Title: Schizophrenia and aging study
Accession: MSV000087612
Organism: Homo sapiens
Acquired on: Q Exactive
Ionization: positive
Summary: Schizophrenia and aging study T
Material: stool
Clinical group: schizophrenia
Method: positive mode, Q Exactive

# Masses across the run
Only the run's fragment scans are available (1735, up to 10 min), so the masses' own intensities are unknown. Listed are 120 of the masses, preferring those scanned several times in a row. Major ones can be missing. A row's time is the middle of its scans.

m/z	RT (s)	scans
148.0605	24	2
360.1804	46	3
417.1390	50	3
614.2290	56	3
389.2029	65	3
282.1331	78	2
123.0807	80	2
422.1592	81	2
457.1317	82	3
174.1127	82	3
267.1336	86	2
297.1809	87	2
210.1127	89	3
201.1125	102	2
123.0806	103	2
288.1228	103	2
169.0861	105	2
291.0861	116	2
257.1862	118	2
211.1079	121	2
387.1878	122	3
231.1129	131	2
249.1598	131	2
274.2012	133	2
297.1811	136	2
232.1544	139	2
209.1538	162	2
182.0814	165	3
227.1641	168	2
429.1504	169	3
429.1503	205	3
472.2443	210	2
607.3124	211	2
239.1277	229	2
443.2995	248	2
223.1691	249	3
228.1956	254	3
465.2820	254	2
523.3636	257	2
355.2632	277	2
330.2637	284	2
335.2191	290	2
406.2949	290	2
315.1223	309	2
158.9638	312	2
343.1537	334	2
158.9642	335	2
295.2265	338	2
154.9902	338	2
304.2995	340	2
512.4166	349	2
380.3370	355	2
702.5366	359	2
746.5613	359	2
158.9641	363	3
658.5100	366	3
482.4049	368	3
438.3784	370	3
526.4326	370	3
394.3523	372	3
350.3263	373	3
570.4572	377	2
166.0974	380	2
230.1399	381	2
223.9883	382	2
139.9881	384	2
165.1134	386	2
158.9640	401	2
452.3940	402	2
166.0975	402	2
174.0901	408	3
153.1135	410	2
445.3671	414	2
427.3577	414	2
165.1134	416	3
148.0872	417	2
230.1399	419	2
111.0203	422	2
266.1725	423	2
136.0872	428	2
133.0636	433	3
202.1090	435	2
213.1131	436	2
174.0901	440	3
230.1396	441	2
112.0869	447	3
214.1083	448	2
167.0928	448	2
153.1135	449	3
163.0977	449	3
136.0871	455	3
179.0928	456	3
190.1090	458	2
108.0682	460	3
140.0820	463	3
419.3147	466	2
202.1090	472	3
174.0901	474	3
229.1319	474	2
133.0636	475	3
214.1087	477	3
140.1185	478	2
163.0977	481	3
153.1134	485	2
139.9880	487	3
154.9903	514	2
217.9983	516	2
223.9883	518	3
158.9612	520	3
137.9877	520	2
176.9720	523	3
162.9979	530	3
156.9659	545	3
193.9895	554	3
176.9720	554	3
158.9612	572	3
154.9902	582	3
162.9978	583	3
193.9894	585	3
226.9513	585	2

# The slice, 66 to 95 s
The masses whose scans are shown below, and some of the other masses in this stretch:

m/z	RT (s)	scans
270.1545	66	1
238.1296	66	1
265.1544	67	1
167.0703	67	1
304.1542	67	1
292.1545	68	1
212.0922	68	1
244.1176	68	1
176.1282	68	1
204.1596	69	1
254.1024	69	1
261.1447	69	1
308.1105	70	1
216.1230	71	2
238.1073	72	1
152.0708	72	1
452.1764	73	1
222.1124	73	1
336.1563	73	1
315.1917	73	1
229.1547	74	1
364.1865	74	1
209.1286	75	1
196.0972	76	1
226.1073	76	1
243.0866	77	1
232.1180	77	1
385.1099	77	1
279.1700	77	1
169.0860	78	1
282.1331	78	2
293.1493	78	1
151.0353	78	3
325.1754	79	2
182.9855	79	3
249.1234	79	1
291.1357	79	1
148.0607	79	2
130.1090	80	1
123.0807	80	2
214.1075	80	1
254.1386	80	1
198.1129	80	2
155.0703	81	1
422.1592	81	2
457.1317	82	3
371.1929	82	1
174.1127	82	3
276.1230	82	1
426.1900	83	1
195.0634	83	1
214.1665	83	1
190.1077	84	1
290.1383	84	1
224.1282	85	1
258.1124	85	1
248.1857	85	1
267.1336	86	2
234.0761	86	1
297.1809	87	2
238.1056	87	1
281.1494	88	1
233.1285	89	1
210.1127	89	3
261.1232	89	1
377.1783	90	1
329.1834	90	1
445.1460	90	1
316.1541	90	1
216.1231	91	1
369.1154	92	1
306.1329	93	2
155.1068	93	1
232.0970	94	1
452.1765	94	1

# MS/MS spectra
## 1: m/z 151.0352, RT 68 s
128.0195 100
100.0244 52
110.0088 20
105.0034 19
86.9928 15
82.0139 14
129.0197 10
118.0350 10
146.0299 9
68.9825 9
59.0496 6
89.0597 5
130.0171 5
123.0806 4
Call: Probably not a sample metabolite as such: magnesium adduct ion, MgC5H7N2O2+.

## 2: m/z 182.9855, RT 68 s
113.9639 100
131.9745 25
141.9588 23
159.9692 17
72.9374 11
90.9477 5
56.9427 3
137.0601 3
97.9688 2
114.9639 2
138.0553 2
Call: Reads as inorganic or metal-containing ion.

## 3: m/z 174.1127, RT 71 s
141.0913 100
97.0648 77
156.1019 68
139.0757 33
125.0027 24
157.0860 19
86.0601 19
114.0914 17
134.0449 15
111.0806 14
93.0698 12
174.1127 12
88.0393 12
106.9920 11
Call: Ion formula C8H16NO3+; adduct and structure open.
Peaks: m/z 174.1127 C8H16NO3+ precursor | m/z 157.0860 C8H13O3+ (loss of NH3) | m/z 156.1019 C8H14NO2+ (loss of H2O) | m/z 139.0757 C8H11O2+ (loss of H2O + NH3) | m/z 114.0914 C6H12NO+ (loss of C2H4O2) | m/z 111.0806 C7H11O+ (loss of CH5NO2) | m/z 97.0648 C6H9O+ (loss of C2H7NO2) | m/z 93.0698 C7H9+ | m/z 88.0393 C3H6NO2+ (loss of C5H10O) | m/z 86.0601 C4H8NO+ (loss of C4H8O2)

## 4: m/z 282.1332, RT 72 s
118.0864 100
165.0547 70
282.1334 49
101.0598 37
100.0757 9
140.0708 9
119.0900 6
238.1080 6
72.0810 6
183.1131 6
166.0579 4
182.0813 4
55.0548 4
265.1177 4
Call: Best ion formula, uncertain: C14H20NO5+.
Peaks: m/z 282.1334 C14H20NO5+ precursor | m/z 238.1080 C12H16NO4+ (loss of C2H4O) | m/z 182.0813 C9H12NO3+ (loss of C5H8O2) | m/z 165.0547 C9H9O3+ (loss of C5H11NO2) | m/z 140.0708 C7H10NO2+ (loss of C7H10O3) | m/z 118.0864 C5H12NO2+ (loss of C9H8O3) | m/z 101.0598 C5H9O2+ (loss of C9H11NO3) | m/z 100.0757 C5H10NO+ (loss of C9H10O4) | m/z 72.0810 C4H10N+

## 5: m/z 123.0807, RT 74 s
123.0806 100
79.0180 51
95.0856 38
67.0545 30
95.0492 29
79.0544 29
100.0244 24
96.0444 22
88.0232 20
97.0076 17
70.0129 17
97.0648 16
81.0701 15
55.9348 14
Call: C8H11O+; most likely C8H10O as [M+H]+. No structure assigned.
Peaks: m/z 123.0806 C8H11O+ precursor | m/z 97.0648 C6H9O+ (loss of C2H2) | m/z 95.0856 C7H11+ (loss of CO) | m/z 95.0492 C6H7O+ (loss of C2H4) | m/z 81.0701 C6H9+ (loss of C2H2O) | m/z 79.0544 C6H7+ (loss of C2H4O) | m/z 79.0180 C5H3O+ (loss of C3H8) | m/z 67.0545 C5H7+ (loss of C3H4O)

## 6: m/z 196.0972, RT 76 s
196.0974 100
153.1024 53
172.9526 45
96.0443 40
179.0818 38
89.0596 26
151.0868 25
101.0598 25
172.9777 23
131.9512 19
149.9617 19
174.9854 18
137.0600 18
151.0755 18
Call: Best ion formula, uncertain: C10H14NO3+. A better scan would help confirm this.

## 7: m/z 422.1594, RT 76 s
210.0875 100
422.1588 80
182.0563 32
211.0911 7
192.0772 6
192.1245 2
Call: [M+H]+ of C19H24ClN5O4; best candidate, uncertain: O=c1n(CCCN2CCN(c3ccc(O)c(Cl)c3)CC2)nc2n1C=CC(O)C2O. Class: Diazinanes.
Peaks: m/z 422.1588 C19H25ClN5O4+ precursor | m/z 210.0875 C9H12N3O3+ | m/z 192.0772 C9H10N3O2+ | m/z 182.0563 C7H8N3O3+
Possible structures for C19H24ClN5O4 [M+H]+ (probability): O=c1n(CCCN2CCN(c3ccc(O)c(Cl)c3)CC2)nc2n1C=CC(O)C2O (0.50) | not listed (0.50)

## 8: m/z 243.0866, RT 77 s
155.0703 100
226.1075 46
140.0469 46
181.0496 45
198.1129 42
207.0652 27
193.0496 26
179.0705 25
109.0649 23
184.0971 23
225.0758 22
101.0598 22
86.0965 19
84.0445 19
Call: Losses from the precursor: H2O to 225.0758, 2 H2O to 207.0652, CH2O2 + H2O to 179.0705. Fragments with one fitting formula: 155.0703 C8H11O3+, 109.0649 C7H9O+, 101.0598 C5H9O2+, 84.0445 C4H6NO+. Often a marker: 84.0445 (glutamate or glutamine fragment); isomers are possible.

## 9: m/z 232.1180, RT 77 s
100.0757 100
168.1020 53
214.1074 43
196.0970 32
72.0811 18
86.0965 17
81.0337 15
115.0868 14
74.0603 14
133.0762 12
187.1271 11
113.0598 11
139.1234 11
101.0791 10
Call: C10H18NO5+; most likely C10H17NO5 as [M+H]+. No structure assigned.
Peaks: m/z 214.1074 C10H16NO4+ (loss of H2O) | m/z 196.0970 C10H14NO3+ (loss of 2 H2O) | m/z 168.1020 C9H14NO2+ (loss of CH2O2 + H2O) | m/z 113.0598 C6H9O2+ (loss of C4H9NO3) | m/z 100.0757 C5H10NO+ (loss of C5H8O4) | m/z 86.0965 C5H12N+ (loss of C5H6O5) | m/z 81.0337 C5H5O+ (loss of C5H13NO4) | m/z 74.0603 C3H8NO+ (loss of C7H10O4) | m/z 72.0811 C4H10N+ (loss of C6H8O5)
Possible structures for C10H17NO5 [M+H]+ (probability): CC(CC(=O)O)C(=O)NC(C(=O)O)C(C)C (in silico) (0.13) | CC(CC(=O)NC(C(=O)O)C(C)C)C(=O)O (in silico) (0.05) | not listed (0.82)

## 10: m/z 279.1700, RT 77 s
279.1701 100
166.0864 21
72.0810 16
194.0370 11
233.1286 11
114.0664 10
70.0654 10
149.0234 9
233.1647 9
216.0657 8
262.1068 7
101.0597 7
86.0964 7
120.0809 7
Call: Best ion formula, uncertain: C15H23N2O3+.
Peaks: m/z 279.1701 C15H23N2O3+ precursor | m/z 233.1647 C14H21N2O+ (loss of CH2O2) | m/z 233.1286 C13H17N2O2+ (loss of C2H6O) | m/z 166.0864 C9H12NO2+ (loss of C6H11NO) | m/z 149.0234 C8H5O3+ (loss of C7H18N2) | m/z 120.0809 C8H10N+ (loss of C7H13NO3) | m/z 101.0597 C5H9O2+ (loss of C10H14N2O) | m/z 86.0964 C5H12N+ (loss of C10H11NO3) | m/z 72.0810 C4H10N+ | m/z 70.0654 C4H8N+

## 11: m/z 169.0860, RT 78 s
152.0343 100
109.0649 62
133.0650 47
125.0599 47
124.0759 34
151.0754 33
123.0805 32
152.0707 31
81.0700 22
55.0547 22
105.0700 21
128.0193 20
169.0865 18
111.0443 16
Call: C9H13O3+; most likely C9H12O3 as [M+H]+. No structure assigned.
Peaks: m/z 169.0865 C9H13O3+ precursor | m/z 151.0754 C9H11O2+ (loss of H2O) | m/z 133.0650 C9H9O+ (loss of 2 H2O) | m/z 125.0599 C7H9O2+ (loss of C2H4O) | m/z 123.0805 C8H11O+ (loss of CH2O2) | m/z 111.0443 C6H7O2+ (loss of C3H6O) | m/z 109.0649 C7H9O+ (loss of C2H4O2) | m/z 105.0700 C8H9+ (loss of CH2O2 + H2O) | m/z 81.0700 C6H9+ (loss of C3H4O3) | m/z 55.0547 C4H7+ (loss of C5H6O3)

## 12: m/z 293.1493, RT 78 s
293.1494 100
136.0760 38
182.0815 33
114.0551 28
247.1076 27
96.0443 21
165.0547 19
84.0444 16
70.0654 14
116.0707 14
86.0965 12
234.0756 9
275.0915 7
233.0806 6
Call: Best ion formula, uncertain: C15H21N2O4+. Class: Carboxylic acids and derivatives. A better scan would help confirm this.
Peaks: m/z 293.1494 C15H21N2O4+ precursor | m/z 247.1076 C13H15N2O3+ (loss of C2H6O) | m/z 234.0756 C12H12NO4+ (loss of C3H9N) | m/z 233.0806 C13H13O4+ (loss of C2H8N2) | m/z 182.0815 C9H12NO3+ (loss of C6H9NO) | m/z 165.0547 C9H9O3+ (loss of C6H12N2O) | m/z 136.0760 C8H10NO+ (loss of C7H11NO3) | m/z 116.0707 C5H10NO2+ (loss of C10H11NO2) | m/z 114.0551 C5H8NO2+ (loss of C10H13NO2) | m/z 96.0443 C5H6NO+ (loss of C10H15NO3) | m/z 86.0965 C5H12N+ | m/z 84.0444 C4H6NO+ | m/z 70.0654 C4H8N+

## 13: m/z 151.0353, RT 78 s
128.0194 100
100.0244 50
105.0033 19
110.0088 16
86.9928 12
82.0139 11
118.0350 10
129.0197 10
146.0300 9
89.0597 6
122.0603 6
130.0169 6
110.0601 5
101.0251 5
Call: Probably not a sample metabolite as such: magnesium adduct ion, MgC5H7N2O2+.

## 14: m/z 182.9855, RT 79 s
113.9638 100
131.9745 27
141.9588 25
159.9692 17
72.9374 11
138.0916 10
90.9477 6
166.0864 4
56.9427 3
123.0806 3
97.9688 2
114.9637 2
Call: Reads as inorganic or metal-containing ion.

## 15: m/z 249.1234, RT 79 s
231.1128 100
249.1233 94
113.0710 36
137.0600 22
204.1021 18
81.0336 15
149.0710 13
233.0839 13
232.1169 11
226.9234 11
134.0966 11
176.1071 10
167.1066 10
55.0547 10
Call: Ion formula C13H17N2O3+; adduct and structure open.
Peaks: m/z 249.1233 C13H17N2O3+ precursor | m/z 231.1128 C13H15N2O2+ (loss of H2O) | m/z 204.1021 C12H14NO2+ (loss of CH3NO) | m/z 176.1071 C11H14NO+ (loss of C2H3NO2) | m/z 167.1066 C10H15O2+ (loss of C3H2N2O) | m/z 149.0710 C8H9N2O+ (loss of C5H8O2) | m/z 137.0600 C8H9O2+ (loss of C5H8N2O) | m/z 134.0966 C9H12N+ (loss of C4H5NO3) | m/z 113.0710 C5H9N2O+ (loss of C8H8O2) | m/z 81.0336 C5H5O+ (loss of C8H12N2O2) | m/z 55.0547 C4H7+ (loss of C9H10N2O3)

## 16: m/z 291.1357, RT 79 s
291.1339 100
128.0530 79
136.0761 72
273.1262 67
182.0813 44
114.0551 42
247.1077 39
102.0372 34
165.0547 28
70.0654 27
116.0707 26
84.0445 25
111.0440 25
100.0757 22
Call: Losses from the precursor: H2O to 273.1262. Fragments with one fitting formula: 136.0761 C8H10NO+, 116.0707 C5H10NO2+, 114.0551 C5H8NO2+, 111.0440 C6H7O2+, 100.0757 C5H10NO+, 84.0445 C4H6NO+, 70.0654 C4H8N+. Often a marker: 136.0761 (tyrosine immonium), 84.0445 (glutamate or glutamine fragment), 70.0654 (proline immonium); isomers are possible.

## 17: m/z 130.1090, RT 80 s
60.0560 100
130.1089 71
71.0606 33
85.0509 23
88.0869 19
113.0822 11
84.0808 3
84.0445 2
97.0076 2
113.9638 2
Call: Ion formula C4H12N5+; adduct and structure open. Class: Organonitrogen compounds.
Peaks: m/z 130.1089 C4H12N5+ precursor | m/z 113.0822 C4H9N4+ (loss of NH3) | m/z 88.0869 C3H10N3+ (loss of CH2N2) | m/z 71.0606 C3H7N2+ (loss of CH5N3)

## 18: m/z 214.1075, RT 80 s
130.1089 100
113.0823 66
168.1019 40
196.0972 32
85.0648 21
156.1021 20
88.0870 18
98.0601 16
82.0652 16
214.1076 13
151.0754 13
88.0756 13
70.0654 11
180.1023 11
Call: Comes out with scan 9, and together they fit one molecule, C10H17NO5, as [M+H]+ there and [M+H-H2O]+ here. That would make the ion C10H16NO4+.

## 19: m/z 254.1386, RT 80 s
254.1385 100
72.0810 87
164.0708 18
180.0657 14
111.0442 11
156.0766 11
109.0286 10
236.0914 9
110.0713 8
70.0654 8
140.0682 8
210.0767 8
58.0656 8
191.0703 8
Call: C13H20NO4+; most likely C13H19NO4 as [M+H]+. No structure assigned.
Peaks: m/z 254.1385 C13H20NO4+ precursor | m/z 210.0767 C10H12NO4+ (loss of C3H8) | m/z 191.0703 C11H11O3+ | m/z 180.0657 C9H10NO3+ (loss of C4H10O) | m/z 164.0708 C9H10NO2+ (loss of C4H10O2) | m/z 111.0442 C6H7O2+ (loss of C7H13NO2) | m/z 109.0286 C6H5O2+ (loss of C7H15NO2) | m/z 72.0810 C4H10N+ (loss of C9H10O4) | m/z 70.0654 C4H8N+ (loss of C9H12O4) | m/z 58.0656 C3H8N+ (loss of C10H12O4)

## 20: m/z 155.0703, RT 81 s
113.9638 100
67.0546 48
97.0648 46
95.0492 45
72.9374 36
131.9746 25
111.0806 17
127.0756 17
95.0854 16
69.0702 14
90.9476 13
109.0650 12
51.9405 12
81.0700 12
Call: Ion formula C8H11O3+; adduct and structure open.
Peaks: m/z 127.0756 C7H11O2+ (loss of CO) | m/z 111.0806 C7H11O+ (loss of CO2) | m/z 109.0650 C7H9O+ (loss of CH2O2) | m/z 97.0648 C6H9O+ (loss of C2H2O2) | m/z 95.0492 C6H7O+ (loss of C2H4O2) | m/z 81.0700 C6H9+ (loss of C2H2O3) | m/z 69.0702 C5H9+ (loss of C3H2O3) | m/z 67.0546 C5H7+ (loss of C3H4O3)

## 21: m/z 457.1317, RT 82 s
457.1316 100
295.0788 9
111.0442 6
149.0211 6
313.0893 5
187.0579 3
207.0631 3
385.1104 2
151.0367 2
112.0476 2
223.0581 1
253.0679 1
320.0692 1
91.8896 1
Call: C18H26NaO12+; most likely C18H26O12 as [M+Na]+. No structure assigned.
Peaks: m/z 457.1316 C18H26NaO12+ precursor | m/z 385.1104 C15H22NaO10+ (loss of C3H4O2) | m/z 313.0893 C12H18NaO8+ (loss of C6H8O4) | m/z 295.0788 C12H16NaO7+ (loss of C6H10O5) | m/z 253.0679 C10H14NaO6+ | m/z 223.0581 C9H12NaO5+ | m/z 207.0631 C9H12NaO4+ | m/z 187.0579 C6H12NaO5+ | m/z 151.0367 C6H8NaO3+ | m/z 149.0211 C6H6NaO3+ | m/z 111.0442 C6H7O2+

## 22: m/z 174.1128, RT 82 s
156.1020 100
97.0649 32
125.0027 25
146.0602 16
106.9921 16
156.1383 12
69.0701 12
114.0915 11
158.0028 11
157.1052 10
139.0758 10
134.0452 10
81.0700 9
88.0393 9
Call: C8H16NO3+; most likely C8H15NO3 as [M+H]+. No structure assigned.
Peaks: m/z 156.1020 C8H14NO2+ (loss of H2O) | m/z 139.0758 C8H11O2+ (loss of H2O + NH3) | m/z 114.0915 C6H12NO+ (loss of C2H4O2) | m/z 97.0649 C6H9O+ (loss of C2H7NO2) | m/z 88.0393 C3H6NO2+ (loss of C5H10O) | m/z 81.0700 C6H9+ (loss of C2H7NO3) | m/z 69.0701 C5H9+ (loss of C3H7NO3)

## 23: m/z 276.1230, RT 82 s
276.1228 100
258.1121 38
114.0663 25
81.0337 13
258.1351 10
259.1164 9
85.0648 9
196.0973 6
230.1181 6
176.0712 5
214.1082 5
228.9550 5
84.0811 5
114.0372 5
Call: Best ion formula, uncertain: C15H18NO4+.

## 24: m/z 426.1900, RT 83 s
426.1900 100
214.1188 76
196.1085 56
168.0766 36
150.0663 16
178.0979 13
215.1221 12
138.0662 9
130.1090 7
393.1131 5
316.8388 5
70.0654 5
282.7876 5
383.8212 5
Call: [M+K]+ of C20H29N5O3; best candidate, uncertain: urapidil, COc1ccccc1N1CCN(CCCNc2cc(=O)n(C)c(=O)n2C)CC1.
Peaks: m/z 426.1900 C20H29KN5O3+ precursor | m/z 214.1188 C9H16N3O3+ | m/z 196.1085 C9H14N3O2+ | m/z 178.0979 C9H12N3O+ | m/z 168.0766 C7H10N3O2+ | m/z 150.0663 C7H8N3O+ | m/z 138.0662 C6H8N3O+ | m/z 70.0654 C4H8N+

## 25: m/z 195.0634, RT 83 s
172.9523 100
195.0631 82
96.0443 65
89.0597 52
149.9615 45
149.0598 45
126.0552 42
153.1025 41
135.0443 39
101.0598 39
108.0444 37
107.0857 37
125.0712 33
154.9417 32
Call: Best ion formula, uncertain: C8H12NaO4+. Another ion of the same compound would help confirm this. Some main peaks are unassigned, so the spectrum may be mixed.

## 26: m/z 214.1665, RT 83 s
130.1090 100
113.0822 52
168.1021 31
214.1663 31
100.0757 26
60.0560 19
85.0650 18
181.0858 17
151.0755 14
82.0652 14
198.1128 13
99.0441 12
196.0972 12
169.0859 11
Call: Fragments with one fitting formula: 113.0822 C4H9N4+.

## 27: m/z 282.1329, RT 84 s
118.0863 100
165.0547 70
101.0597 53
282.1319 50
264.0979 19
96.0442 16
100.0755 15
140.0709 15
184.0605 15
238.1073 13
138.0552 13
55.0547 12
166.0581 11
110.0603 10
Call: Tentative formulas, best first: C14H20NO5+, score 0.90. If right, neutral C14H19NO5, [M+H]+. Assuming C14H20NO5+: assigned ions: 238.1073 C12H16NO4+, 184.0605 C8H10NO4+, 165.0547 C9H9O3+, 140.0709 C7H10NO2+, 138.0552 C7H8NO2+, 118.0863 C5H12NO2+, 110.0603 C6H8NO+, 101.0597 C5H9O2+, 100.0755 C5H10NO+, 96.0442 C5H6NO+, 55.0547 C4H7+.

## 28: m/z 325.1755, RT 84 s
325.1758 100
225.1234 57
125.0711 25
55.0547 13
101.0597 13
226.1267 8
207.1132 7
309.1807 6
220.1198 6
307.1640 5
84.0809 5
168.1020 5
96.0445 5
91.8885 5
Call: Best ion formula, uncertain: C16H25N2O5+. This spectrum alone may not be enough to confirm it.
Peaks: m/z 325.1758 C16H25N2O5+ precursor | m/z 307.1640 C16H23N2O4+ (loss of H2O) | m/z 225.1234 C11H17N2O3+ (loss of C5H8O2) | m/z 220.1198 C12H16N2O2+• | m/z 207.1132 C11H15N2O2+ (loss of C5H10O3) | m/z 168.1020 C9H14NO2+ (loss of C7H11NO3) | m/z 125.0711 C6H9N2O+ | m/z 101.0597 C5H9O2+ | m/z 96.0445 C5H6NO+ | m/z 84.0809 C5H10N+ | m/z 55.0547 C4H7+

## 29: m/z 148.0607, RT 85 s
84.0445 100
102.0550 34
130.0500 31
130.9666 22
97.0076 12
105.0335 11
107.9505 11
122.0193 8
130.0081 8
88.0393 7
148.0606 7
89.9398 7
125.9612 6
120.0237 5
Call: glutamic acid, NC(CCC(=O)O)C(=O)O; C5H9NO4, [M+H]+. No standard was run. Class: Carboxylic acids and derivatives.
Peaks: m/z 148.0606 C5H10NO4+ precursor | m/z 130.0500 C5H8NO3+ (loss of H2O) | m/z 102.0550 C4H8NO2+ (loss of CH2O2) | m/z 88.0393 C3H6NO2+ (loss of C2H4O2) | m/z 84.0445 C4H6NO+ (loss of CH2O2 + H2O)
Possible structures for C5H9NO4 [M+H]+ (probability): glutamic acid, NC(CCC(=O)O)C(=O)O (0.93) | not listed (0.07)

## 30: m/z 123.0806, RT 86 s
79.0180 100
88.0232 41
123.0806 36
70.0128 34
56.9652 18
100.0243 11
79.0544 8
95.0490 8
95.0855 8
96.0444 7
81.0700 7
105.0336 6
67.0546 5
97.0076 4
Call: C8H11O+; most likely C8H10O as [M+H]+. No structure assigned.

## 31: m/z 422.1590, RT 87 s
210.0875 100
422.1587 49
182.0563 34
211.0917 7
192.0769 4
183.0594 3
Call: [M+H]+ of C19H24ClN5O4; best candidate, uncertain: O=c1n(CCCN2CCN(c3ccc(O)c(Cl)c3)CC2)nc2n1C=CC(O)C2O. Class: Diazinanes.
Peaks: m/z 422.1587 C19H25ClN5O4+ precursor | m/z 210.0875 C9H12N3O3+ | m/z 192.0769 C9H10N3O2+ | m/z 182.0563 C7H8N3O3+
Possible structures for C19H24ClN5O4 [M+H]+ (probability): O=c1n(CCCN2CCN(c3ccc(O)c(Cl)c3)CC2)nc2n1C=CC(O)C2O (0.50) | not listed (0.50)

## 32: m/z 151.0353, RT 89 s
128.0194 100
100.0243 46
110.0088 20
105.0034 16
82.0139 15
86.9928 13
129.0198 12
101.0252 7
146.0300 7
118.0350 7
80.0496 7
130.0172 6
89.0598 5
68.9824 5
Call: Probably not a sample metabolite as such: magnesium adduct ion, MgC5H7N2O2+.

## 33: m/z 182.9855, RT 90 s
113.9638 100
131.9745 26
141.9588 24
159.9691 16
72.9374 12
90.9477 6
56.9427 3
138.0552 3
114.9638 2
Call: Reads as inorganic or metal-containing ion.

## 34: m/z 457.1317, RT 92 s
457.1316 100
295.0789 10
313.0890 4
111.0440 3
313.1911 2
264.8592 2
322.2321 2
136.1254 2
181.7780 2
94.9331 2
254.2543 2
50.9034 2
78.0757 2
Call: Best ion formula, uncertain: C18H26NaO12+.
Peaks: m/z 457.1316 C18H26NaO12+ precursor | m/z 313.0890 C12H18NaO8+ (loss of C6H8O4) | m/z 295.0789 C12H16NaO7+ (loss of C6H10O5) | m/z 111.0440 C6H7O2+

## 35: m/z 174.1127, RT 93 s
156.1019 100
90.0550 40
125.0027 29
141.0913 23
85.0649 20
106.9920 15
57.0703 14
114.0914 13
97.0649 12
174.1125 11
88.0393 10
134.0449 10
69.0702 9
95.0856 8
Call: C8H16NO3+; most likely C8H15NO3 as [M+H]+. No structure assigned.
Peaks: m/z 174.1125 C8H16NO3+ precursor | m/z 156.1019 C8H14NO2+ (loss of H2O) | m/z 114.0914 C6H12NO+ (loss of C2H4O2) | m/z 97.0649 C6H9O+ (loss of C2H7NO2) | m/z 95.0856 C7H11+ (loss of CH5NO3) | m/z 90.0550 C3H8NO2+ (loss of C5H8O) | m/z 88.0393 C3H6NO2+ (loss of C5H10O) | m/z 85.0649 C5H9O+ (loss of C3H7NO2) | m/z 69.0702 C5H9+ (loss of C3H7NO3) | m/z 57.0703 C4H9+ (loss of C4H7NO3)

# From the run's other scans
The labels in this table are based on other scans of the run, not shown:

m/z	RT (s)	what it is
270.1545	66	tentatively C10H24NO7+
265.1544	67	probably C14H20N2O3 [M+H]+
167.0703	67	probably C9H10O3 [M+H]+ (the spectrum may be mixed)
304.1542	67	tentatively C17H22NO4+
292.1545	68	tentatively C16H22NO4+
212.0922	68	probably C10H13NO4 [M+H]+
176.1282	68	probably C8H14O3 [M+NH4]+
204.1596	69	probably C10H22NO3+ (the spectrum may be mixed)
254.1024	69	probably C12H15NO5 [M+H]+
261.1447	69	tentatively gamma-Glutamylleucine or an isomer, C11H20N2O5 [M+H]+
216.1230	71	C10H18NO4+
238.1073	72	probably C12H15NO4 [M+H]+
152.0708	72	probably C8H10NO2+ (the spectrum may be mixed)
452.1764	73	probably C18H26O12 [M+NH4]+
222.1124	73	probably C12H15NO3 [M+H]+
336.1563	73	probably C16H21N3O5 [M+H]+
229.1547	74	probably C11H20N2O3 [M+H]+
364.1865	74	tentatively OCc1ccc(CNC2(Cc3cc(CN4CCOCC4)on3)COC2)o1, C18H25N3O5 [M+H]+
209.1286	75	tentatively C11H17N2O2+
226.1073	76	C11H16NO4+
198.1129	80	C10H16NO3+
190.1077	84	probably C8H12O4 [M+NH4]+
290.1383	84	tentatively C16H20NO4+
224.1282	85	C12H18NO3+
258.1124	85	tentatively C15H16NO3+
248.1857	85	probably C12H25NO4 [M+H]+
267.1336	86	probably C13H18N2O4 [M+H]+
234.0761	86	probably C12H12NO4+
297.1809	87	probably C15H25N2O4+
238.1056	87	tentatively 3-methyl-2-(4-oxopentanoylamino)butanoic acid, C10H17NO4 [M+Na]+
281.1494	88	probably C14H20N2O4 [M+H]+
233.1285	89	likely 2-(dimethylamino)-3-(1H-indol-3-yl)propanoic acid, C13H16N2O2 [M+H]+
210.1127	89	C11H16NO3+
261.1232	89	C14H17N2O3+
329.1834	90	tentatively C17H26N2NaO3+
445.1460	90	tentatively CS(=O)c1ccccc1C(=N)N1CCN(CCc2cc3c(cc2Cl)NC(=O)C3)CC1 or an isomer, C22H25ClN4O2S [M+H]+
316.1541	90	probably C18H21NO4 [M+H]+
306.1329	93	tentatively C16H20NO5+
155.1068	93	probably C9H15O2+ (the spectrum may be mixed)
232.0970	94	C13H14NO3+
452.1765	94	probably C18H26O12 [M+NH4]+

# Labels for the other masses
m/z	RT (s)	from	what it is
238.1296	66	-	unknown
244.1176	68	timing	probably [M+H-NH3]+ of the molecule that gives 261.1447 (tentatively gamma-Glutamylleucine or an isomer)
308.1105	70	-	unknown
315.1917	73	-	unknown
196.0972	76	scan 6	tentatively C10H14NO3+
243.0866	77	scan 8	unknown
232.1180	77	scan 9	probably C10H17NO5 [M+H]+
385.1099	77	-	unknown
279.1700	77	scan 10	tentatively C15H23N2O3+
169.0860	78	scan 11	probably C9H12O3 [M+H]+
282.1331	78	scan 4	tentatively C14H20NO5+
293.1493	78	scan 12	tentatively C15H21N2O4+
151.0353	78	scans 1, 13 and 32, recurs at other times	probably a magnesium adduct ion (perhaps background, or a peak's tail)
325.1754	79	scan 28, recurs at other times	tentatively C16H25N2O5+ (perhaps background, or a peak's tail)
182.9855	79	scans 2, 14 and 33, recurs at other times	probably an inorganic or metal-containing ion (perhaps background, or a peak's tail)
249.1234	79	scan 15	C13H17N2O3+
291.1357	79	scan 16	unknown
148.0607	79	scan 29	glutamic acid, C5H9NO4 [M+H]+
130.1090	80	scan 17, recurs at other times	C4H12N5+ (perhaps background, or a peak's tail)
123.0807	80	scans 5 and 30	probably C8H10O [M+H]+
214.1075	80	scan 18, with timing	probably [M+H-H2O]+ of the molecule that gives 232.1180 (C10H17NO5)
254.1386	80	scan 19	probably C13H19NO4 [M+H]+
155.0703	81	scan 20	C8H11O3+
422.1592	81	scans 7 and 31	tentatively O=c1n(CCCN2CCN(c3ccc(O)c(Cl)c3)CC2)nc2n1C=CC(O)C2O, C19H24ClN5O4 [M+H]+
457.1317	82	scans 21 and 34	probably C18H26O12 [M+Na]+
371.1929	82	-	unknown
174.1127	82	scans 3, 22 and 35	probably C8H15NO3 [M+H]+
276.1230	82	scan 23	tentatively C15H18NO4+
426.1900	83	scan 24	tentatively urapidil, C20H29N5O3 [M+K]+
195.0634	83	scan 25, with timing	probably [M+Na]+ of the molecule that gives 190.1077 (C8H12O4)
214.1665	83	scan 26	unknown
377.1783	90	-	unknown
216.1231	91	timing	probably [M+H]+ of the molecule that gives 238.1056 (C10H17NO4)
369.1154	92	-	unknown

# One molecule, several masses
- At 69 s, 2 masses probably come from one molecule, tentatively gamma-Glutamylleucine or an isomer (C11H20N2O5): 261.1447 [M+H]+ and 244.1176 [M+H-NH3]+.
- At 77 s, 2 masses probably come from one molecule, C10H17NO5: 232.1180 [M+H]+ and 214.1075 [M+H-H2O]+.
- At 84 s, 2 masses probably come from one molecule, C8H12O4: 190.1077 [M+NH4]+ and 195.0634 [M+Na]+.
- At 87 s, 2 masses probably come from one molecule, tentatively 3-methyl-2-(4-oxopentanoylamino)butanoic acid (C10H17NO4): 238.1056 [M+Na]+ and 216.1231 [M+H]+.